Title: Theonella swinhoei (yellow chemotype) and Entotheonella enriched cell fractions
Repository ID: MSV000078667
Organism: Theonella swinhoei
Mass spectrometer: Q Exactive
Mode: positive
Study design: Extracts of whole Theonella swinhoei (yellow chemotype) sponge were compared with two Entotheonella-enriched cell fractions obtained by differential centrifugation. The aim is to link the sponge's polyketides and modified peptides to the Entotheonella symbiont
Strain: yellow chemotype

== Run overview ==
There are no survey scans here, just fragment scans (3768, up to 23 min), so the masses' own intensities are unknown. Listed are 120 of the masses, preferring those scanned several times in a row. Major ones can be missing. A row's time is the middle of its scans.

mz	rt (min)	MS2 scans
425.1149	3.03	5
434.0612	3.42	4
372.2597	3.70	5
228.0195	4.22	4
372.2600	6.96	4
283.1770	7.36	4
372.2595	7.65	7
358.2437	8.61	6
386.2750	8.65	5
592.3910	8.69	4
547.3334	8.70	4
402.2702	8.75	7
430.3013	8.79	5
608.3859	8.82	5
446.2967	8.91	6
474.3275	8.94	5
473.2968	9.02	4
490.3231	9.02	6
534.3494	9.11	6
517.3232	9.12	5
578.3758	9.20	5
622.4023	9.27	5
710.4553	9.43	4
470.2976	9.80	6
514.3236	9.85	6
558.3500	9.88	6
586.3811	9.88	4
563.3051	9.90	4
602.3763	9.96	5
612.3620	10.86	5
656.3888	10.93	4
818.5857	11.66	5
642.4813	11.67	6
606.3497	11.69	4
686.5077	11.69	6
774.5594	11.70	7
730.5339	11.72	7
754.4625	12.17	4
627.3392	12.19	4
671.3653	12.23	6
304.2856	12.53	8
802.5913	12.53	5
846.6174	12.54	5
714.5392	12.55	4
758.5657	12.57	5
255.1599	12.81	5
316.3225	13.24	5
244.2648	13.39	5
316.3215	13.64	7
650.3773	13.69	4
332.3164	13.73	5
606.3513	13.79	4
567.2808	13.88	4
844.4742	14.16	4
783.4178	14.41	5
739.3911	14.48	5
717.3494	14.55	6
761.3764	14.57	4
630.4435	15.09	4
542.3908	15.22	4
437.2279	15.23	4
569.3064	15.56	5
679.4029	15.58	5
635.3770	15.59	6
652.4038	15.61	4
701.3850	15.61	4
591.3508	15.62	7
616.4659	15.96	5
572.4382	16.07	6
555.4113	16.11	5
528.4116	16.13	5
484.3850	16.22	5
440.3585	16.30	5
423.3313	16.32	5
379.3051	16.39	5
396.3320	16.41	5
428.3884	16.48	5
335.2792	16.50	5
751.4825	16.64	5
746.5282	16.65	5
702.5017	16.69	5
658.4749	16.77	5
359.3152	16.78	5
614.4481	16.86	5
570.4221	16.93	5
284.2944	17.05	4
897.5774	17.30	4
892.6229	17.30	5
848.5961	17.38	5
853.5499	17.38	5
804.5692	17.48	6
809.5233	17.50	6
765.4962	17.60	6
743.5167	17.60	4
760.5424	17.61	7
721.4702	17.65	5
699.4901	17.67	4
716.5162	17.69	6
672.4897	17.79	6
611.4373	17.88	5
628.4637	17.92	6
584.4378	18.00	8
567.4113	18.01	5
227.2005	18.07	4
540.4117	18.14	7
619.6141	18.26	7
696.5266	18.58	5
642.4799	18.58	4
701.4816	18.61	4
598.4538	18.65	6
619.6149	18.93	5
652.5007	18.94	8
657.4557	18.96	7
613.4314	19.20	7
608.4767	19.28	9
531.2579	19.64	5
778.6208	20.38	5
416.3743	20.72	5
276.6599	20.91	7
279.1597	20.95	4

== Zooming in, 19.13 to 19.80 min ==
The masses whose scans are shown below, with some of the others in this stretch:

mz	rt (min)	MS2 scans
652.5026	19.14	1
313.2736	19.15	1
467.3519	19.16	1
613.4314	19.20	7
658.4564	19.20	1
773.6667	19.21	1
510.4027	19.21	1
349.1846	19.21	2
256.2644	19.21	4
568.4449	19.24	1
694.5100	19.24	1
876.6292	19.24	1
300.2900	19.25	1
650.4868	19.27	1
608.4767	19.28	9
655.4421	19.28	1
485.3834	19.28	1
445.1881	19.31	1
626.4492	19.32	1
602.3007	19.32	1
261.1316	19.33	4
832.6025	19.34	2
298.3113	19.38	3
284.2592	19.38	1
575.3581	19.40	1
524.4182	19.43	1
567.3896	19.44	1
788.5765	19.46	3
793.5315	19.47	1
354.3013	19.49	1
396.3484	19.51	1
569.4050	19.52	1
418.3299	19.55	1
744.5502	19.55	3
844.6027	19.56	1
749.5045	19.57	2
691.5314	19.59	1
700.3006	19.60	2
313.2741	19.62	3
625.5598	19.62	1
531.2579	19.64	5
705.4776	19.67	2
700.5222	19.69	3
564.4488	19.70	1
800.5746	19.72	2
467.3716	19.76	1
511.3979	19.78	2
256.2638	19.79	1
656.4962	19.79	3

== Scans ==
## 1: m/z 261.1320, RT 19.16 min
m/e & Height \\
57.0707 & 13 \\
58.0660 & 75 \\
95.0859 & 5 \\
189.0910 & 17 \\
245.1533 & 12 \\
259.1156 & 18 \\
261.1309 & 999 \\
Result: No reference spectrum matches. Formula: undetermined. Small ions: 95.0859 C7H11+, 58.0660 C3H8N+, 57.0707 C4H9+.

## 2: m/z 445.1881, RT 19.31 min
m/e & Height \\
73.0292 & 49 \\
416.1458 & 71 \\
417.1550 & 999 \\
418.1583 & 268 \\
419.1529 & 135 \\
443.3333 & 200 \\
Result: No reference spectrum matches. Candidate ion formulas, none certain: C24H29O8+ 0.15.

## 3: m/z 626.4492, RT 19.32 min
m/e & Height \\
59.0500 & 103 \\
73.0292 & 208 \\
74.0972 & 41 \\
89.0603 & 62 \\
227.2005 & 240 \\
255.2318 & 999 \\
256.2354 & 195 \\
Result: Best ion formula, uncertain: C31H64NO11+.
Ranked candidates for C31H60O11 [M+NH4]+: CCCCCCCCCCCCCC(=O)OCCOCCOCCOCCOCCOCCOCCOCCC(=O)O (in silico) 0.09; CCCCCCCCCCCCCC(=O)OCCOCCOCCOCCOCCOCCOCCOCC(=O)OC (in silico) 0.03; none of these 0.88
Peak assignments: 255.2318 C16H31O2+; 227.2005 C14H27O2+; 89.0603 C4H9O2+; 73.0292 C3H5O2+; 59.0500 C3H7O+

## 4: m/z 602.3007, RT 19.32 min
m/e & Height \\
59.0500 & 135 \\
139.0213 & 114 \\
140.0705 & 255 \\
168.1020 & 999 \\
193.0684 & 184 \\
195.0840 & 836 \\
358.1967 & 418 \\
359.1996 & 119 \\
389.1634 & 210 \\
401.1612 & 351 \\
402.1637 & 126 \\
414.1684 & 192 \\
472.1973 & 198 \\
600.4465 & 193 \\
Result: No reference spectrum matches. Formula: undetermined. Small ions: 59.0500 C3H7O+.

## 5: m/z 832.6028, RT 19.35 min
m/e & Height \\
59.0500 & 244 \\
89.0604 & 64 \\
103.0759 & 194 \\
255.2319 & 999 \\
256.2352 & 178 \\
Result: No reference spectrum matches. Formula: undetermined. Small ions: 103.0759 C5H11O2+, 89.0604 C4H9O2+, 59.0500 C3H7O+.

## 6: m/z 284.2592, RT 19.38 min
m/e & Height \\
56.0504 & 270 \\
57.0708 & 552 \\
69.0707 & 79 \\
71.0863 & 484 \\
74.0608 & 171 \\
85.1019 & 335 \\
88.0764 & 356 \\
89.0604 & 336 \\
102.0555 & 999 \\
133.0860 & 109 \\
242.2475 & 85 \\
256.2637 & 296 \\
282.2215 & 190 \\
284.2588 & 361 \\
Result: Composition C17H34NO2+; not identified further.
Peak assignments: 284.2588 C17H34NO2+ (precursor); 256.2637 C16H34NO+; 242.2475 C15H32NO+; 102.0555 C4H8NO2+; 88.0764 C4H10NO+; 85.1019 C6H13+; 74.0608 C3H8NO+; 71.0863 C5H11+; 69.0707 C5H9+; 57.0708 C4H9+; 56.0504 C3H6N+

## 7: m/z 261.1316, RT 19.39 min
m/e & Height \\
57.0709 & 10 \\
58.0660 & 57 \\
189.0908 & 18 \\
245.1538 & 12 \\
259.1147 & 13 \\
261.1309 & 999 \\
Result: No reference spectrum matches. Formula: undetermined. Small ions: 58.0660 C3H8N+, 57.0709 C4H9+.

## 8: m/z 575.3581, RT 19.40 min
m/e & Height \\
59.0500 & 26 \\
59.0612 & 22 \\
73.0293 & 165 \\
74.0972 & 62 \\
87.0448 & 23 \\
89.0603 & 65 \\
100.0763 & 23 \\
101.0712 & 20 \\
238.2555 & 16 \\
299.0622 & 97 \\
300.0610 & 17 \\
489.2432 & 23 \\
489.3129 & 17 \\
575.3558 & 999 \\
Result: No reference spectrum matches. Formula: undetermined. Small ions: 101.0712 C4H9N2O+, 100.0763 C5H10NO+, 89.0603 C4H9O2+, 87.0448 C4H7O2+, 74.0972 C4H12N+, 73.0293 C3H5O2+, 59.0612 C2H7N2+, 59.0500 C3H7O+. Possible markers: 89.0603 (polyethylene glycol unit).

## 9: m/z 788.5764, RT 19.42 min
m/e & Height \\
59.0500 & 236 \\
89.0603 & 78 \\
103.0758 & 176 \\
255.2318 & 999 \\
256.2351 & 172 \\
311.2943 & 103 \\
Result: Ion C39H82NO14+, likely [M+NH4]+ of C39H78O14; structure open.
Ranked candidates for C39H78O14 [M+NH4]+: CCCCCCCCCCCCCC(=O)OCCOCCOCCOCCOCCOCCOCCOCCOCCOCCOCCOCCOC (in silico) 0.19; none of these 0.81
Peak assignments: 311.2943 C20H39O2+; 255.2318 C16H31O2+; 103.0758 C5H11O2+; 89.0603 C4H9O2+; 59.0500 C3H7O+

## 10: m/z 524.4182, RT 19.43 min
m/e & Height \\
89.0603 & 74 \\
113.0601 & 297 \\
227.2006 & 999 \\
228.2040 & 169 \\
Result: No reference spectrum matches. Formula: undetermined. Small ions: 113.0601 C6H9O2+, 89.0603 C4H9O2+.

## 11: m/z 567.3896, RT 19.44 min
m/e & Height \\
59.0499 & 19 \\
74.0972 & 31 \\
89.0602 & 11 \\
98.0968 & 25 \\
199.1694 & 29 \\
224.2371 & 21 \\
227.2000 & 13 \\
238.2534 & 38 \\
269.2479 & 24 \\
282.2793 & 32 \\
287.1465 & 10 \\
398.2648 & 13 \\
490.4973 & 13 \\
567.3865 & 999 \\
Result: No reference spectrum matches. Formula: undetermined. Small ions: 98.0968 C6H12N+, 89.0602 C4H9O2+, 74.0972 C4H12N+, 59.0499 C3H7O+. Possible markers: 89.0602 (polyethylene glycol unit).

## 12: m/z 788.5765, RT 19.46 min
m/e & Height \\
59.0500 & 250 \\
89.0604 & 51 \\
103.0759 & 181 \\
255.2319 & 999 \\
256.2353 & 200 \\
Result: Ion C39H82NO14+, likely [M+NH4]+ of C39H78O14; structure open.
Ranked candidates for C39H78O14 [M+NH4]+: CCCCCCCCCCCCCC(=O)OCCOCCOCCOCCOCCOCCOCCOCCOCCOCCOCCOCCOC (in silico) 0.19; none of these 0.81
Peak assignments: 255.2319 C16H31O2+; 103.0759 C5H11O2+; 89.0604 C4H9O2+; 59.0500 C3H7O+

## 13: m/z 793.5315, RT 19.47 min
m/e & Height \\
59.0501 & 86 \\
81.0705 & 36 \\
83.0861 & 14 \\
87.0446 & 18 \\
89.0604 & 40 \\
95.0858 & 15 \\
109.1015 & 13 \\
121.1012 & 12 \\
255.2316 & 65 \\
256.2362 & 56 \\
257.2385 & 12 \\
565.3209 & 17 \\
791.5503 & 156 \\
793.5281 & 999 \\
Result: Comes out with scan 9, and the two masses fit one molecule, C39H78O14, as [M+NH4]+ there and [M+Na]+ here. So this ion is probably C39H78NaO14+.
Peak assignments: 793.5281 C39H78NaO14+ (precursor); 565.3209 C25H50NaO12+; 255.2316 C16H31O2+; 121.1012 C9H13+; 109.1015 C8H13+; 95.0858 C7H11+; 89.0604 C4H9O2+; 87.0446 C4H7O2+; 83.0861 C6H11+; 81.0705 C6H9+; 59.0501 C3H7O+

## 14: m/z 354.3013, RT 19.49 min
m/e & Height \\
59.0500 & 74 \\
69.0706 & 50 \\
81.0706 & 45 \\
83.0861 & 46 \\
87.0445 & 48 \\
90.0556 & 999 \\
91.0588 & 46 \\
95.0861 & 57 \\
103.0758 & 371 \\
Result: Ion C21H40NO3+, likely [M+H]+ of C21H39NO3; structure open.
Peak assignments: 103.0758 C5H11O2+; 95.0861 C7H11+; 90.0556 C3H8NO2+; 87.0445 C4H7O2+; 83.0861 C6H11+; 81.0706 C6H9+; 69.0706 C5H9+; 59.0500 C3H7O+

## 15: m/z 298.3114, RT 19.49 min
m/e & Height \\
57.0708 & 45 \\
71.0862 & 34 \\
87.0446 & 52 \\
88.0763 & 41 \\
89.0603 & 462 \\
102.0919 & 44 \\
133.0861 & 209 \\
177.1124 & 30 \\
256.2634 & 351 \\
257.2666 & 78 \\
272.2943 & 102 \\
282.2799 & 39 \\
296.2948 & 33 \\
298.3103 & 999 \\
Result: Best ion formula, uncertain: C19H40NO+.

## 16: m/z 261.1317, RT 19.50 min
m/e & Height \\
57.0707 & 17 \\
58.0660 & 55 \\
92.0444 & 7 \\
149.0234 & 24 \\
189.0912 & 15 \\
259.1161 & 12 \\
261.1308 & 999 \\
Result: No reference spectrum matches. Formula: undetermined. Small ions: 58.0660 C3H8N+, 57.0707 C4H9+.

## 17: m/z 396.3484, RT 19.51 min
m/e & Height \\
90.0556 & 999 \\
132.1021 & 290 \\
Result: Ion C24H46NO3+, likely [M+H]+ of C24H45NO3; structure open. Likely class: Carboxylic acids and derivatives.
Peak assignments: 132.1021 C6H14NO2+; 90.0556 C3H8NO2+

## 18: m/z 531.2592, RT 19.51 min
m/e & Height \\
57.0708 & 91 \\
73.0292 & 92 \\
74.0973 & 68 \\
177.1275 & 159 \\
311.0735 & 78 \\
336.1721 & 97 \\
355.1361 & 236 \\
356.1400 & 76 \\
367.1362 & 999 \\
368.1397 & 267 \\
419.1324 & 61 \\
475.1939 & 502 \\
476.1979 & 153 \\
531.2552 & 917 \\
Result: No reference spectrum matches. Formula: undetermined. Small ions: 74.0973 C4H12N+, 73.0292 C3H5O2+, 57.0708 C4H9+.

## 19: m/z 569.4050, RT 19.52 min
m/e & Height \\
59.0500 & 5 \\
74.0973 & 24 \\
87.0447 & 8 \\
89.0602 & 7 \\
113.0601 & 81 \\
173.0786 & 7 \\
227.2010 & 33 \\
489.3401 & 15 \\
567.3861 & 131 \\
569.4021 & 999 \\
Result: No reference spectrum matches. Formula: undetermined. Small ions: 113.0601 C6H9O2+, 89.0602 C4H9O2+, 87.0447 C4H7O2+, 74.0973 C4H12N+.

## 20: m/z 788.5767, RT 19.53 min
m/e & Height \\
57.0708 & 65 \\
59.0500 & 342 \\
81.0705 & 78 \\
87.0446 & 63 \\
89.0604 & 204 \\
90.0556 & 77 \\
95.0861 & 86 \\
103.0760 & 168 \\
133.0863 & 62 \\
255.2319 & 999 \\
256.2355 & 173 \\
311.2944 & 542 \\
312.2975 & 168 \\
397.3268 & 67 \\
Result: Ion C39H82NO14+, likely [M+NH4]+ of C39H78O14; structure open.
Ranked candidates for C39H78O14 [M+NH4]+: CCCCCCCCCCCCCC(=O)OCCOCCOCCOCCOCCOCCOCCOCCOCCOCCOCCOCCOC (in silico) 0.19; none of these 0.81
Peak assignments: 311.2944 C20H39O2+; 255.2319 C16H31O2+; 103.0760 C5H11O2+; 95.0861 C7H11+; 89.0604 C4H9O2+; 87.0446 C4H7O2+; 81.0705 C6H9+; 59.0500 C3H7O+; 57.0708 C4H9+

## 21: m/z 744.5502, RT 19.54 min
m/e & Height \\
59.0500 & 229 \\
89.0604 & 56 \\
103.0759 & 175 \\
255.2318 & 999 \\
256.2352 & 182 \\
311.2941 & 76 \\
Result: Ion C37H78NO13+, likely [M+NH4]+ of C37H74O13; structure open.
Ranked candidates for C37H74O13 [M+NH4]+: CCCCCCCCCCCCCC(=O)OCCOCCOCCOCCOCCOCCOCCOCCOCCOCCOCCOC (in silico) 0.20; none of these 0.80
Peak assignments: 311.2941 C20H39O2+; 255.2318 C16H31O2+; 103.0759 C5H11O2+; 89.0604 C4H9O2+; 59.0500 C3H7O+

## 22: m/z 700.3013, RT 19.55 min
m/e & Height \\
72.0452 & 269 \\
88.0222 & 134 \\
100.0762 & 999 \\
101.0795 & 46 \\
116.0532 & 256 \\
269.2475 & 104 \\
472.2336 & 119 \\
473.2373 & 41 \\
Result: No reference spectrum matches. Formula: undetermined. Small ions: 100.0762 C5H10NO+, 72.0452 C3H6NO+.

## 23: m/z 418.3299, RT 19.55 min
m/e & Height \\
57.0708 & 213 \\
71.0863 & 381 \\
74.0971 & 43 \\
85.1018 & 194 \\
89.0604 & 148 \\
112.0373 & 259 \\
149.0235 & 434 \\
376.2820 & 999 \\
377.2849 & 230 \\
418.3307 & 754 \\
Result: Comes out with scan 17, and together they fit one molecule, C24H45NO3, as [M+H]+ there and [M+Na]+ here. That would make the ion C24H45NNaO3+.
Ranked candidates for C24H45NO3 [M+Na]+: propan-2-yl 2-[methyl-[(Z)-octadec-9-enoyl]amino]acetate, CCCCCCCCC=CCCCCCCCC(=O)N(C)CC(=O)OC(C)C 0.12; propan-2-yl (2S)-2-[[(Z)-octadec-9-enoyl]amino]propanoate, CCCCCCCCC=CCCCCCCCC(=O)NC(C)C(=O)OC(C)C 0.10; none of these 0.78
Peak assignments: 418.3307 C24H45NNaO3+ (precursor); 376.2820 C21H39NNaO3+; 112.0373 C3H7NNaO2+; 85.1018 C6H13+; 74.0971 C4H12N+; 71.0863 C5H11+; 57.0708 C4H9+

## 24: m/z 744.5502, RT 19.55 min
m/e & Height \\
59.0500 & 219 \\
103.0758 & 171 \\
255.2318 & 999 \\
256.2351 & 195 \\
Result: Ion C37H78NO13+, likely [M+NH4]+ of C37H74O13; structure open.
Ranked candidates for C37H74O13 [M+NH4]+: CCCCCCCCCCCCCC(=O)OCCOCCOCCOCCOCCOCCOCCOCCOCCOCCOCCOC (in silico) 0.20; none of these 0.80
Peak assignments: 255.2318 C16H31O2+; 103.0758 C5H11O2+; 59.0500 C3H7O+

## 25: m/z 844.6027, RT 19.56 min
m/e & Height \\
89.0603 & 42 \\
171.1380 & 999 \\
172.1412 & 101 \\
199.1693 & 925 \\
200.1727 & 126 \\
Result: Tentatively CCCCCCCCCC(=O)OCCOCCOCCOCCOCCOCCOCCOCCOCCOCCOCCOCCOC(=O)CCCCCCC or a related isomer (C42H82O15, [M+NH4]+).
Ranked candidates for C42H82O15 [M+NH4]+: CCCCCCCCCC(=O)OCCOCCOCCOCCOCCOCCOCCOCCOCCOCCOCCOCCOC(=O)CCCCCCC 0.31; CCCCCCCCCC(=O)OCCOCCOCCOCCOCCOCCOCCOCCOCCOCCOCCOCCOC(=O)C(CC)CCCC 0.15; CCCCCCCCCCCC(=O)OCCOCCOCCOCCOCCOCCOCCOCCOCCOCCOCCOCCOC(=O)CCCCC 0.06; none of these 0.48
Peak assignments: 199.1693 C12H23O2+; 171.1380 C10H19O2+; 89.0603 C4H9O2+

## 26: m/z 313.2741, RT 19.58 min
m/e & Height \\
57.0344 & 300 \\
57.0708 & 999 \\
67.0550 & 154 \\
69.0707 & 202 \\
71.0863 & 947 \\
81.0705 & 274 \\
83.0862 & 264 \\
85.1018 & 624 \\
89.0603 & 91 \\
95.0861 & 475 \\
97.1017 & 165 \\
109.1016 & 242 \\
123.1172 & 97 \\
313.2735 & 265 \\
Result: Composition C19H37O3+; not identified further. Likely class: Glycerolipids.
Peak assignments: 313.2735 C19H37O3+ (precursor); 123.1172 C9H15+; 109.1016 C8H13+; 97.1017 C7H13+; 95.0861 C7H11+; 85.1018 C6H13+; 83.0862 C6H11+; 81.0705 C6H9+; 71.0863 C5H11+; 69.0707 C5H9+; 67.0550 C5H7+; 57.0708 C4H9+; 57.0344 C3H5O+

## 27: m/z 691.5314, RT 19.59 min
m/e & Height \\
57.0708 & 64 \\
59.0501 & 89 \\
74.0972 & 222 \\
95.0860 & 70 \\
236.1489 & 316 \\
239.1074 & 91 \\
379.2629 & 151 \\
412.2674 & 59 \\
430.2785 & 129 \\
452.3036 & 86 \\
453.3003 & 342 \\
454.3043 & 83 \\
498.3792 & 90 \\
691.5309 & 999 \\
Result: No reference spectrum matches. Formula: undetermined. Small ions: 95.0860 C7H11+, 74.0972 C4H12N+, 59.0501 C3H7O+, 57.0708 C4H9+.

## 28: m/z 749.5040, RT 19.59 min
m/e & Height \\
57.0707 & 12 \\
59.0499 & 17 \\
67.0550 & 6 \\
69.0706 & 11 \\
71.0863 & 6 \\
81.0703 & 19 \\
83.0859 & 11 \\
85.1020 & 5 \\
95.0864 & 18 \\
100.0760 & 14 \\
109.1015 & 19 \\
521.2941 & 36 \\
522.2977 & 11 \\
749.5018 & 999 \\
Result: Elutes with scan 21, and the two masses fit one molecule, C37H74O13, as [M+NH4]+ there and [M+Na]+ here. The ion is then C37H74NaO13+.
Peak assignments: 749.5018 C37H74NaO13+ (precursor); 521.2941 C23H46NaO11+; 109.1015 C8H13+; 95.0864 C7H11+; 85.1020 C6H13+; 83.0859 C6H11+; 81.0703 C6H9+; 71.0863 C5H11+; 69.0706 C5H9+; 67.0550 C5H7+; 59.0499 C3H7O+; 57.0707 C4H9+

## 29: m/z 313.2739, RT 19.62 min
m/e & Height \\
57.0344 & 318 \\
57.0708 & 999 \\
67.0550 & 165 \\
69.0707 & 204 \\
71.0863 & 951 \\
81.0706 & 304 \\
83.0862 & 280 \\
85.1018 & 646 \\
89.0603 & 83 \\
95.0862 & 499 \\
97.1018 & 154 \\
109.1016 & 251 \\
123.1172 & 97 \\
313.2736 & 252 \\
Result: Composition C19H37O3+; not identified further.
Peak assignments: 313.2736 C19H37O3+ (precursor); 123.1172 C9H15+; 109.1016 C8H13+; 97.1018 C7H13+; 95.0862 C7H11+; 85.1018 C6H13+; 83.0862 C6H11+; 81.0706 C6H9+; 71.0863 C5H11+; 69.0707 C5H9+; 67.0550 C5H7+; 57.0708 C4H9+; 57.0344 C3H5O+

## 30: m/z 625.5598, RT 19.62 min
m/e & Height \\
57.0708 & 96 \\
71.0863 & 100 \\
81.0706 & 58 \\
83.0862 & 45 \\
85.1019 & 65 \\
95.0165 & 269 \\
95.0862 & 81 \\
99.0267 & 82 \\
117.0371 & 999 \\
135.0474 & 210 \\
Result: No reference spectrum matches. Formula: undetermined. Small ions: 95.0862 C7H11+, 85.1019 C6H13+, 81.0706 C6H9+, 71.0863 C5H11+, 57.0708 C4H9+.

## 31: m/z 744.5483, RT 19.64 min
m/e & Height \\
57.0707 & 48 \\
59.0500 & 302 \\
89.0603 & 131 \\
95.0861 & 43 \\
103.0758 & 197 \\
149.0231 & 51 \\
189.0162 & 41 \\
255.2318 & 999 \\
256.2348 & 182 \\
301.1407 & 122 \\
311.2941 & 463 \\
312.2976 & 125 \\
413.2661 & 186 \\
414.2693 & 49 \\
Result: Ion C37H78NO13+, likely [M+NH4]+ of C37H74O13; structure open.
Ranked candidates for C37H74O13 [M+NH4]+: CCCCCCCCCCCCCC(=O)OCCOCCOCCOCCOCCOCCOCCOCCOCCOCCOCCOC (in silico) 0.20; none of these 0.80
Peak assignments: 311.2941 C20H39O2+; 255.2318 C16H31O2+; 149.0231 C8H5O3+; 103.0758 C5H11O2+; 95.0861 C7H11+; 89.0603 C4H9O2+; 59.0500 C3H7O+; 57.0707 C4H9+

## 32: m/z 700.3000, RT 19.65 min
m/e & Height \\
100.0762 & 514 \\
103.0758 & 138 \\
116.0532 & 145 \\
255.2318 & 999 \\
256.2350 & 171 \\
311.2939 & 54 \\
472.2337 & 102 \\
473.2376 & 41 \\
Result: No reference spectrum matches. Formula: undetermined. Small ions: 103.0758 C5H11O2+, 100.0762 C5H10NO+.

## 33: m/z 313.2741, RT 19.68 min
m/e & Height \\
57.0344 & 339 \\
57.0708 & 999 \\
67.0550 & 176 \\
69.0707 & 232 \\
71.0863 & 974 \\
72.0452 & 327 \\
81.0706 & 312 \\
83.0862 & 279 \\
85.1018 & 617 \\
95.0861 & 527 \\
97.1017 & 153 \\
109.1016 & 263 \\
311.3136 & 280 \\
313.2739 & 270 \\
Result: A weak lead: MG 16:0, C19H38O4, [M+H-H2O]+.
Peak assignments: 313.2739 C19H37O3+ (precursor); 109.1016 C8H13+; 97.1017 C7H13+; 95.0861 C7H11+; 85.1018 C6H13+; 83.0862 C6H11+; 81.0706 C6H9+; 71.0863 C5H11+; 69.0707 C5H9+; 67.0550 C5H7+; 57.0708 C4H9+; 57.0344 C3H5O+

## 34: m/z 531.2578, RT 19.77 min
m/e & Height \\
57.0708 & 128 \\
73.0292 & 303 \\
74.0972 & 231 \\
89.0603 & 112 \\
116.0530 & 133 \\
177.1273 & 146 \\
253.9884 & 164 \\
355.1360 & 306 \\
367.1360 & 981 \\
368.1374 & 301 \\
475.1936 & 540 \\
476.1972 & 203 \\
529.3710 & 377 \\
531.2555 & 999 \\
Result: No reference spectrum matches. Formula: undetermined. Small ions: 89.0603 C4H9O2+, 74.0972 C4H12N+, 73.0292 C3H5O2+, 57.0708 C4H9+.

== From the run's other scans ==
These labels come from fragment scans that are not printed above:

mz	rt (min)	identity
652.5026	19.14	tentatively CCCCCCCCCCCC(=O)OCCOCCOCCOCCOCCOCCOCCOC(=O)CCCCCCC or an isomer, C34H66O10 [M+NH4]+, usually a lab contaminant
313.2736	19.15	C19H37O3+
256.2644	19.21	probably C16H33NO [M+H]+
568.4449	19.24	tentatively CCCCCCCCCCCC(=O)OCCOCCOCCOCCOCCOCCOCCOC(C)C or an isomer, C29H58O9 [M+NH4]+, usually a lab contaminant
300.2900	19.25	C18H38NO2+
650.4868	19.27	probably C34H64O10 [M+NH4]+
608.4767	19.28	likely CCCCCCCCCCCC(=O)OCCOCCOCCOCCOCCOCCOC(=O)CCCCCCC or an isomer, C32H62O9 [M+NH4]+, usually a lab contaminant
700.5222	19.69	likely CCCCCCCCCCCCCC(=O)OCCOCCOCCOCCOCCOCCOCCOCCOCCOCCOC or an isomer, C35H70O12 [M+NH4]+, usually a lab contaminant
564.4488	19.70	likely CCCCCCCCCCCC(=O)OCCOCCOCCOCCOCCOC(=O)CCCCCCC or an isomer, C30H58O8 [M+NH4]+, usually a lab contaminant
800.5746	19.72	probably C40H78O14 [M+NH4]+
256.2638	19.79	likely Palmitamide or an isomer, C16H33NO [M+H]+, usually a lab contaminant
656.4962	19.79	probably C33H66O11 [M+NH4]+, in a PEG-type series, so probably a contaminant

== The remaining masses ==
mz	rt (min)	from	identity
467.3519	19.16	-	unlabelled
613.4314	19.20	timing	probably [M+Na]+ of the molecule that gives 608.4767 (C32H62O9), usually a lab contaminant
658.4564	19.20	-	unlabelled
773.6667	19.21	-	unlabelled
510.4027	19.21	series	probably a PEG-type polymer or detergent, in a series 44.026 Da apart in neutral mass
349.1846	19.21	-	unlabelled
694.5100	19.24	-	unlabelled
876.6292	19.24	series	probably a PEG-type polymer or detergent, in a series 44.026 Da apart in neutral mass
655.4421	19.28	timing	probably [M+Na]+ of the molecule that gives 650.4868 (C34H64O10)
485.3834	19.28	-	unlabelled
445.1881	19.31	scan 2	unlabelled
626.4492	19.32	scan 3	tentatively C31H64NO11+
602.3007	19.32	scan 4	unlabelled
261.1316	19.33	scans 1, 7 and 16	unlabelled
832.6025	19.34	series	probably a PEG-type polymer or detergent, in a series 44.026 Da apart in neutral mass
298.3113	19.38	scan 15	tentatively C19H40NO+
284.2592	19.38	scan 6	C17H34NO2+
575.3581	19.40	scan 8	unlabelled
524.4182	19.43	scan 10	unlabelled
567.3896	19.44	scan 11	unlabelled
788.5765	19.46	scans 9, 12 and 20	probably C39H78O14 [M+NH4]+, in a PEG-type series, so probably a contaminant
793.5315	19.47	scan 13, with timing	probably [M+Na]+ of the molecule that gives 788.5765 (C39H78O14), in a PEG-type series, so probably a contaminant
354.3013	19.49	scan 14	probably C21H39NO3 [M+H]+
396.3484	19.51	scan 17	probably C24H45NO3 [M+H]+
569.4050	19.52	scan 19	unlabelled
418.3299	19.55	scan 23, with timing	probably [M+Na]+ of the molecule that gives 396.3484 (C24H45NO3)
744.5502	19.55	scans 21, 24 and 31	probably C37H74O13 [M+NH4]+, in a PEG-type series, so probably a contaminant
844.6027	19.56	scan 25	tentatively CCCCCCCCCC(=O)OCCOCCOCCOCCOCCOCCOCCOCCOCCOCCOCCOCCOC(=O)CCCCCCC or an isomer, C42H82O15 [M+NH4]+, usually a lab contaminant
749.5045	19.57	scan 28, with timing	probably [M+Na]+ of the molecule that gives 744.5502 (C37H74O13), in a PEG-type series, so probably a contaminant
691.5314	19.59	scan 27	unlabelled
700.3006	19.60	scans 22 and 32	unlabelled
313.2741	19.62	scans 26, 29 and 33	tentatively MG 16:0, C19H38O4 [M+H-H2O]+
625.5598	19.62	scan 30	unlabelled
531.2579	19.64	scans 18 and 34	unlabelled
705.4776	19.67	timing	probably [M+Na]+ of the molecule that gives 700.5222 (C35H70O12), usually a lab contaminant
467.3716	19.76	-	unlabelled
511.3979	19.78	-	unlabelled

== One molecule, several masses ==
- At 19.27 min, 2 masses probably come from one molecule, C34H64O10: 650.4868 [M+NH4]+ and 655.4421 [M+Na]+.
- At 19.28 min, 2 masses probably come from one molecule, likely CCCCCCCCCCCC(=O)OCCOCCOCCOCCOCCOCCOC(=O)CCCCCCC or an isomer (C32H62O9), usually a lab contaminant: 608.4767 [M+NH4]+ and 613.4314 [M+Na]+.
- At 19.46 min, 2 masses probably come from one molecule, C39H78O14, in a PEG-type series, so probably a contaminant: 788.5765 [M+NH4]+ and 793.5315 [M+Na]+.
- At 19.51 min, 2 masses probably come from one molecule, C24H45NO3: 396.3484 [M+H]+ and 418.3299 [M+Na]+.
- At 19.55 min, 2 masses probably come from one molecule, C37H74O13, in a PEG-type series, so probably a contaminant: 744.5502 [M+NH4]+ and 749.5045 [M+Na]+.
- At 19.69 min, 2 masses probably come from one molecule, likely CCCCCCCCCCCCCC(=O)OCCOCCOCCOCCOCCOCCOCCOCCOCCOCCOC or an isomer (C35H70O12), usually a lab contaminant: 700.5222 [M+NH4]+ and 705.4776 [M+Na]+.